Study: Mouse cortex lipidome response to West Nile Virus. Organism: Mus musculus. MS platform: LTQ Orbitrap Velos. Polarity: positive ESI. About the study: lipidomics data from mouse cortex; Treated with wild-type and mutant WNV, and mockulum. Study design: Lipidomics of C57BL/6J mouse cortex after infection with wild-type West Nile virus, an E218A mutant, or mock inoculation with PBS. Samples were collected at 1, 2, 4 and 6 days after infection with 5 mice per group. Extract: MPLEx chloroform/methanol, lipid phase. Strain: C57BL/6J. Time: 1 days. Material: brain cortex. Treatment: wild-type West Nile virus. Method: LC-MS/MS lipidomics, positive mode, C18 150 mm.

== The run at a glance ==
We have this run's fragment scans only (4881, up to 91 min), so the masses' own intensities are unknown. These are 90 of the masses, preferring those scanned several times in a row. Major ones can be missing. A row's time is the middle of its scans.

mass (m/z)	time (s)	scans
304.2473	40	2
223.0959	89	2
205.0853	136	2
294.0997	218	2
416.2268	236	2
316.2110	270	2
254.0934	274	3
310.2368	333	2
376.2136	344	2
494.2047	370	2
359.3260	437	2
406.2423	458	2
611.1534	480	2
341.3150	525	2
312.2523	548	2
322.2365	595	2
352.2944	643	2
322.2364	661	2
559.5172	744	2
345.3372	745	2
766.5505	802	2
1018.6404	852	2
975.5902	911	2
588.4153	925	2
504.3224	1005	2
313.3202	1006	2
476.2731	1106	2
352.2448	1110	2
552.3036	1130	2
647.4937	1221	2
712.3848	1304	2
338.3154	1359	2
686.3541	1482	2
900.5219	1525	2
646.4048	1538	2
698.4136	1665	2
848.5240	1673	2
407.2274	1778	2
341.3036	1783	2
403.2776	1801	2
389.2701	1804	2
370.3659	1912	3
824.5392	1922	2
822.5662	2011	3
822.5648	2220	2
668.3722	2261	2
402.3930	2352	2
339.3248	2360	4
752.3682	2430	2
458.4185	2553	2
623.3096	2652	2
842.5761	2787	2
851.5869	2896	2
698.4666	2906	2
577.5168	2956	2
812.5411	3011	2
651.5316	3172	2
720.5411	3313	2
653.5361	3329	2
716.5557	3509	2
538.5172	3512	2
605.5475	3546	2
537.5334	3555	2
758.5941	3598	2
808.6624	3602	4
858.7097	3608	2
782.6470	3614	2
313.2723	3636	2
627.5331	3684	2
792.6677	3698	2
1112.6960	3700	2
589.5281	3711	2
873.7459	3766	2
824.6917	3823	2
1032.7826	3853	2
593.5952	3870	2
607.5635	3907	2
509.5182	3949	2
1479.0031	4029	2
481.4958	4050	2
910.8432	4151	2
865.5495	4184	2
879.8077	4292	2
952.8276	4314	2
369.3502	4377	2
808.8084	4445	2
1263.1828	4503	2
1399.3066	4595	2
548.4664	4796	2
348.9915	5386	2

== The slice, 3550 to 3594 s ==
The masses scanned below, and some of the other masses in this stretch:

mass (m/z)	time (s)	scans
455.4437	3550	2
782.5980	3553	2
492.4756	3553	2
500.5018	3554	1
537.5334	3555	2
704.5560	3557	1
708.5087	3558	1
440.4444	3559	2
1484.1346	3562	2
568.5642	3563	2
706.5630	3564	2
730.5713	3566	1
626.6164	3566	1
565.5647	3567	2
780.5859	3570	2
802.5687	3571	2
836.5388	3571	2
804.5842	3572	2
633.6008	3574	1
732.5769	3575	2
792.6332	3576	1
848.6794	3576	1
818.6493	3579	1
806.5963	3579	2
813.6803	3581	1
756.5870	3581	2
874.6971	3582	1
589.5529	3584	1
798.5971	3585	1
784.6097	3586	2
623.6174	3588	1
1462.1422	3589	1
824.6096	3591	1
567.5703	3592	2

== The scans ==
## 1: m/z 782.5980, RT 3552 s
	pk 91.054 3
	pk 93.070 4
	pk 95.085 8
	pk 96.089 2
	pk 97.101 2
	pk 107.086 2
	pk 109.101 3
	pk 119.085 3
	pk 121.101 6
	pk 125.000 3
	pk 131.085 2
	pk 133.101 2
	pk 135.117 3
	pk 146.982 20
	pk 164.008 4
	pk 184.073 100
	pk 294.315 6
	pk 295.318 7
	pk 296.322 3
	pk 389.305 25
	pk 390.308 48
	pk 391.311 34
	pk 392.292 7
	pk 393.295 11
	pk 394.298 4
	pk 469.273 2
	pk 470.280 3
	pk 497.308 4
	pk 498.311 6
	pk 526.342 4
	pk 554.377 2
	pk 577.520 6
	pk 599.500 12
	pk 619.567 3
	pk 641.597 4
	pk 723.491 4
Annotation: Fragments with one fitting formula: 121.101 C9H13+, 95.085 C7H11+.

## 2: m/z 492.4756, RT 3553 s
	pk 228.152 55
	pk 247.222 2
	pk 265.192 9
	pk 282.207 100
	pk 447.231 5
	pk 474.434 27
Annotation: Ion formula C32H62NO2+; adduct and structure open. This scan alone may not settle the call. Much of the strong signal is not assigned to this ion.

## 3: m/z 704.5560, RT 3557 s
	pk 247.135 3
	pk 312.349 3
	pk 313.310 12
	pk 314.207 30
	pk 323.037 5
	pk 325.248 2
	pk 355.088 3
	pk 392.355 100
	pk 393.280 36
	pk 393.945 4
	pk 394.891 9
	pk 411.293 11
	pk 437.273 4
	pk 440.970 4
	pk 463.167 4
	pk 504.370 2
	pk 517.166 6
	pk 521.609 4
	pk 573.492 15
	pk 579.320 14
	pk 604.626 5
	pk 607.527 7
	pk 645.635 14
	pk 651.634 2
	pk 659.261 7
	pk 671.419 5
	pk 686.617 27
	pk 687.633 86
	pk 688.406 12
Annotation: Best ion formula, uncertain: C39H79NO7P+.

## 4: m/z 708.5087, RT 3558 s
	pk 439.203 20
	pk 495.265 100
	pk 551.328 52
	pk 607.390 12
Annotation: Tentative formulas, best first: C44H71NO4P+ 0.16.

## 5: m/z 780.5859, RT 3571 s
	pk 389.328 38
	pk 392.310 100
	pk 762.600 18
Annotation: Best ion formula, uncertain: C45H83NO7P+.

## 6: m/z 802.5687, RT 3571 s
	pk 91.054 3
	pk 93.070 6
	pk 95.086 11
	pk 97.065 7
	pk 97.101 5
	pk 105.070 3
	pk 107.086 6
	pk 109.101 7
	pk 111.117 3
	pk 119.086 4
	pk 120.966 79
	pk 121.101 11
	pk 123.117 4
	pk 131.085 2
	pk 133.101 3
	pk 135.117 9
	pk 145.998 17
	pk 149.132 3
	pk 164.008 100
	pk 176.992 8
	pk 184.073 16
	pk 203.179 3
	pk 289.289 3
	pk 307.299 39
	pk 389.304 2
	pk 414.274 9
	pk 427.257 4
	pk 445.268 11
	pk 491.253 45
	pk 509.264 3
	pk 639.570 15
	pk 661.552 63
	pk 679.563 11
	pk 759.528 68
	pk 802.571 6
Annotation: Best ion formula, uncertain: C45H82NNaO7P+. (p = 0.88). Likely class: Glycerophospholipids.
Fragment ions:
802.571 = C45H82NNaO7P+ precursor
759.528 = C43H77NaO7P+
661.552 = C43H74NaO3+
491.253 = C25H41NaO6P+
445.268 = C21H43NaO6P+
414.274 = C20H42NNaO4P+
307.299 = C21H39O+
176.992 = C3H7NaO5P+
164.008 = C2H8NNaO4P+
145.998 = C2H6NNaO3P+
135.117 = C10H15+
121.101 = C9H13+
109.101 = C8H13+
107.086 = C8H11+
97.101 = C7H13+
97.065 = C6H9O+
95.086 = C7H11+
93.070 = C7H9+

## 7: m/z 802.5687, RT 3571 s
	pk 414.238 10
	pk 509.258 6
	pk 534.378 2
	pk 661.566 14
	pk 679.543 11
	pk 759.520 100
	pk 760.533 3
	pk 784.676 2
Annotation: Best ion formula, uncertain: C45H82NNaO7P+.

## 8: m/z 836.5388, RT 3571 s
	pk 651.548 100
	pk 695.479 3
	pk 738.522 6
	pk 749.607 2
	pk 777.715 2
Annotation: Ion formula C46H79NO10P+; adduct and structure open. (p = 0.97). Likely class: Glycerophospholipids. This scan alone may not settle the call.
Fragment ions:
738.522 = C45H73NO5P+
651.548 = C40H76O4P+

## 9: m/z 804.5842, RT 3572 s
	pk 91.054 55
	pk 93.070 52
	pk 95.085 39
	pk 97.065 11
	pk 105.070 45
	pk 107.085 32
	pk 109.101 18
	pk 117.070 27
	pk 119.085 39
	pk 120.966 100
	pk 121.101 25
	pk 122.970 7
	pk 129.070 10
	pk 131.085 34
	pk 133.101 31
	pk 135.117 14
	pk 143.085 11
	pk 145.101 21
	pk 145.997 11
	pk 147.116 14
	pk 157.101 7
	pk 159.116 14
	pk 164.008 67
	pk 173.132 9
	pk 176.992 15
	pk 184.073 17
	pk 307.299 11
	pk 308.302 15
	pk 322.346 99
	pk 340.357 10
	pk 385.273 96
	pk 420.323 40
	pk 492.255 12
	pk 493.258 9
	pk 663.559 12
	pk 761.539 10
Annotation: Best ion formula, uncertain: C47H83NO7P+. (p = 0.89). Likely class: Glycerophospholipids.
Fragment ions:
663.559 = C44H73NO3+•
420.323 = C22H47NO4P+
385.273 = C25H37O3+
340.357 = C22H46NO+
322.346 = C22H44N+
307.299 = C21H39O+
184.073 = C5H15NO4P+
173.132 = C13H17+
159.116 = C12H15+
157.101 = C12H13+
147.116 = C11H15+
145.101 = C11H13+
143.085 = C11H11+
135.117 = C10H15+
133.101 = C10H13+
131.085 = C10H11+
129.070 = C10H9+
121.101 = C9H13+
119.085 = C9H11+
117.070 = C9H9+
109.101 = C8H13+
107.085 = C8H11+
105.070 = C8H9+
97.065 = C6H9O+
95.085 = C7H11+
93.070 = C7H9+
91.054 = C7H7+

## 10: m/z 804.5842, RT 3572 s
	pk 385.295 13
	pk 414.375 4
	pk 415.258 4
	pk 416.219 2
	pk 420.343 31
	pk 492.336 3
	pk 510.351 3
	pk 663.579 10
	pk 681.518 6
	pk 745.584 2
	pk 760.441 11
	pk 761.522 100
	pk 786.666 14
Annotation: Best ion formula, uncertain: C47H83NO7P+. This scan alone may not settle the call. Much of the strong signal is not assigned to this ion.

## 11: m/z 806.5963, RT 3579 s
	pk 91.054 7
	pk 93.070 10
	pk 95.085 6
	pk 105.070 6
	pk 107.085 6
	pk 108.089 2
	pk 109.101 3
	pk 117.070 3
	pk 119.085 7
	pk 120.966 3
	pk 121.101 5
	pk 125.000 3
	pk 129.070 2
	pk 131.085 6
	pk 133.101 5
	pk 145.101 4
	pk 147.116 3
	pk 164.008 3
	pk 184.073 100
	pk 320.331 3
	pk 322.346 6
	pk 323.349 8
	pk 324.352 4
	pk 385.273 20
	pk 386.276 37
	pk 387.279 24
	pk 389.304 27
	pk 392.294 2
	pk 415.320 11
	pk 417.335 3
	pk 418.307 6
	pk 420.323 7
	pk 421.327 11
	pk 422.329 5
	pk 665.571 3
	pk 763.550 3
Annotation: Fragments with one fitting formula: 131.085 C10H11+, 121.101 C9H13+, 119.085 C9H11+, 107.085 C8H11+, 105.070 C8H9+, 95.085 C7H11+, 93.070 C7H9+, 91.054 C7H7+.

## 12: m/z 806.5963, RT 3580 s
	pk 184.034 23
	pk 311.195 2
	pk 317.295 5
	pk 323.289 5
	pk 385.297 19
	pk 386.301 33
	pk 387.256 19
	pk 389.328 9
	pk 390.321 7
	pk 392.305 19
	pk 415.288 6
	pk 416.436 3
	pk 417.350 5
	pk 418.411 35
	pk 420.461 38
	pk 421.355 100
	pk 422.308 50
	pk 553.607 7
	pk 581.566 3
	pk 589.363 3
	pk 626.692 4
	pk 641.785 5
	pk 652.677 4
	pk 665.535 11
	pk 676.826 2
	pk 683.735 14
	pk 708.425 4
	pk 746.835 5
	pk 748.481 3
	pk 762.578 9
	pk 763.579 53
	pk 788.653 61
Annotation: Best ion formula, uncertain: C47H83NO7P+. The selected precursor is its M+2 isotope peak.

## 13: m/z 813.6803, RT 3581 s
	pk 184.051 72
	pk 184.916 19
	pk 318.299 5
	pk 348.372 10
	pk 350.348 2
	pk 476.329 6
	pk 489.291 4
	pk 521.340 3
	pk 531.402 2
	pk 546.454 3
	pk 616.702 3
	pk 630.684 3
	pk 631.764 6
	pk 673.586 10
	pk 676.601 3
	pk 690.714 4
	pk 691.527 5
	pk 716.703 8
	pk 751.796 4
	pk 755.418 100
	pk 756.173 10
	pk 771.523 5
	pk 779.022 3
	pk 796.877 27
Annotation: Ion formula C47H94N2O6P+; adduct and structure open. This scan alone may not settle the call. Much of the strong signal is not assigned to this ion.

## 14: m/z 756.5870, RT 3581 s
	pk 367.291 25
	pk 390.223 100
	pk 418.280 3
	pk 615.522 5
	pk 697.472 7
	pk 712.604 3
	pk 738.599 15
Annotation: Ion formula C43H83NO7P+; adduct and structure open. This scan alone may not settle the call.

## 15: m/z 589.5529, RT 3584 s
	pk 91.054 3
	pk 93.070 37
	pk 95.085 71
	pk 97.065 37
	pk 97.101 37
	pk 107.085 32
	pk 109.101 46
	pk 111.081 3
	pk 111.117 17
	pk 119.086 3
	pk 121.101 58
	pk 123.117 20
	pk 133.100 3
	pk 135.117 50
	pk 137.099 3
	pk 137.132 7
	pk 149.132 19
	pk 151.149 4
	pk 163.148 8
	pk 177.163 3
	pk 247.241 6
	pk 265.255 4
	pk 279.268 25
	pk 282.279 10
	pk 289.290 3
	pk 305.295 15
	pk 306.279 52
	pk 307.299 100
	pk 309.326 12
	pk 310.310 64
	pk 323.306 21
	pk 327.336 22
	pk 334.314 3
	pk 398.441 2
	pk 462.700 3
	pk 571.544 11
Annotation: Best ion formula, uncertain: C39H73O3+. (p = 0.59).
Fragment ions:
571.544 = C39H71O2+
307.299 = C21H39O+
279.268 = C19H35O+
247.241 = C18H31+
163.148 = C12H19+
149.132 = C11H17+
137.132 = C10H17+
135.117 = C10H15+
123.117 = C9H15+
121.101 = C9H13+
111.117 = C8H15+
109.101 = C8H13+
107.085 = C8H11+
97.101 = C7H13+
97.065 = C6H9O+
95.085 = C7H11+
93.070 = C7H9+

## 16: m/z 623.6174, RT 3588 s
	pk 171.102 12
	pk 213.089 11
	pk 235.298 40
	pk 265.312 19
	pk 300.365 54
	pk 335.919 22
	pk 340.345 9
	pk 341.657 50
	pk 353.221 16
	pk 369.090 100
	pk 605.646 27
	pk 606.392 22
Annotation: Likely inorganic or metal-containing ion. This scan alone may not settle the call. (p = 0.78)

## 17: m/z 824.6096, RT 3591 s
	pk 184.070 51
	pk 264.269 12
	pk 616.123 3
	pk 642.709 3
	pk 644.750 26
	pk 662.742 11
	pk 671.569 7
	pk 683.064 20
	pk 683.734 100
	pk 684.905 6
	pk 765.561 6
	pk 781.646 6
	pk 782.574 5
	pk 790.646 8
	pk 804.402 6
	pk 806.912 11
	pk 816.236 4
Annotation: Best ion formula, uncertain: C47H87NO8P+. This scan alone may not settle the call.

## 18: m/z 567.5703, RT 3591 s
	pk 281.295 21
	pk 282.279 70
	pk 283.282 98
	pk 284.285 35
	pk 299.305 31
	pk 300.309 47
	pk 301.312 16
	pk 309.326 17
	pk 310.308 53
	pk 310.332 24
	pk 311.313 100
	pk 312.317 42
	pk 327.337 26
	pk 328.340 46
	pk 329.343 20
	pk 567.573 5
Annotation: Ion formula C36H73N2O2+; adduct and structure open. The selected precursor is its M+2 isotope peak.

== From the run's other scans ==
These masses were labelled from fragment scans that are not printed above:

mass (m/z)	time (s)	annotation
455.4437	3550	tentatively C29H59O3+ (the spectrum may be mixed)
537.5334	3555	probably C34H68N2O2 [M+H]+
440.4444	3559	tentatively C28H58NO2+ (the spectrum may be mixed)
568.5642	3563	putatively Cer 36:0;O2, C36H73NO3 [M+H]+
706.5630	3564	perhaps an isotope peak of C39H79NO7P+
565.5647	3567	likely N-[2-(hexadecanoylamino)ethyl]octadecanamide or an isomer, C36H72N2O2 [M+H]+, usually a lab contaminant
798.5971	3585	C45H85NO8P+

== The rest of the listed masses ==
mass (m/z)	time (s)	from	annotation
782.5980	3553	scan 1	not assigned
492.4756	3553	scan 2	probably C32H62NO2+ (the spectrum may be mixed)
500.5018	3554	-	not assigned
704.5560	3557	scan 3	tentatively C39H79NO7P+
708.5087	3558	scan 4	not assigned
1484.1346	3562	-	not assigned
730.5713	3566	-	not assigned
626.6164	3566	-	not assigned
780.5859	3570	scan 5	tentatively C45H83NO7P+
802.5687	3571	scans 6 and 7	tentatively C45H82NNaO7P+
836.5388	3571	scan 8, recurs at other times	probably C46H79NO10P+ (perhaps background, or a peak's tail)
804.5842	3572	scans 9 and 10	tentatively C47H83NO7P+
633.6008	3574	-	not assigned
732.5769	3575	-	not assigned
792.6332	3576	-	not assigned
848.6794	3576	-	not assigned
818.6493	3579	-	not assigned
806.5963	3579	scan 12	perhaps an isotope peak of C47H83NO7P+
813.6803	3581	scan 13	probably C47H94N2O6P+ (the spectrum may be mixed)
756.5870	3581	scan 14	probably C43H83NO7P+
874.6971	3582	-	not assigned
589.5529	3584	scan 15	tentatively C39H73O3+
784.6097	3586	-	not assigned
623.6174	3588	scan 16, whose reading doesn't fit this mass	not assigned
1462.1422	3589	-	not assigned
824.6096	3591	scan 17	tentatively C47H87NO8P+
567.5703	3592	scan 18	perhaps an isotope peak of C36H73N2O2+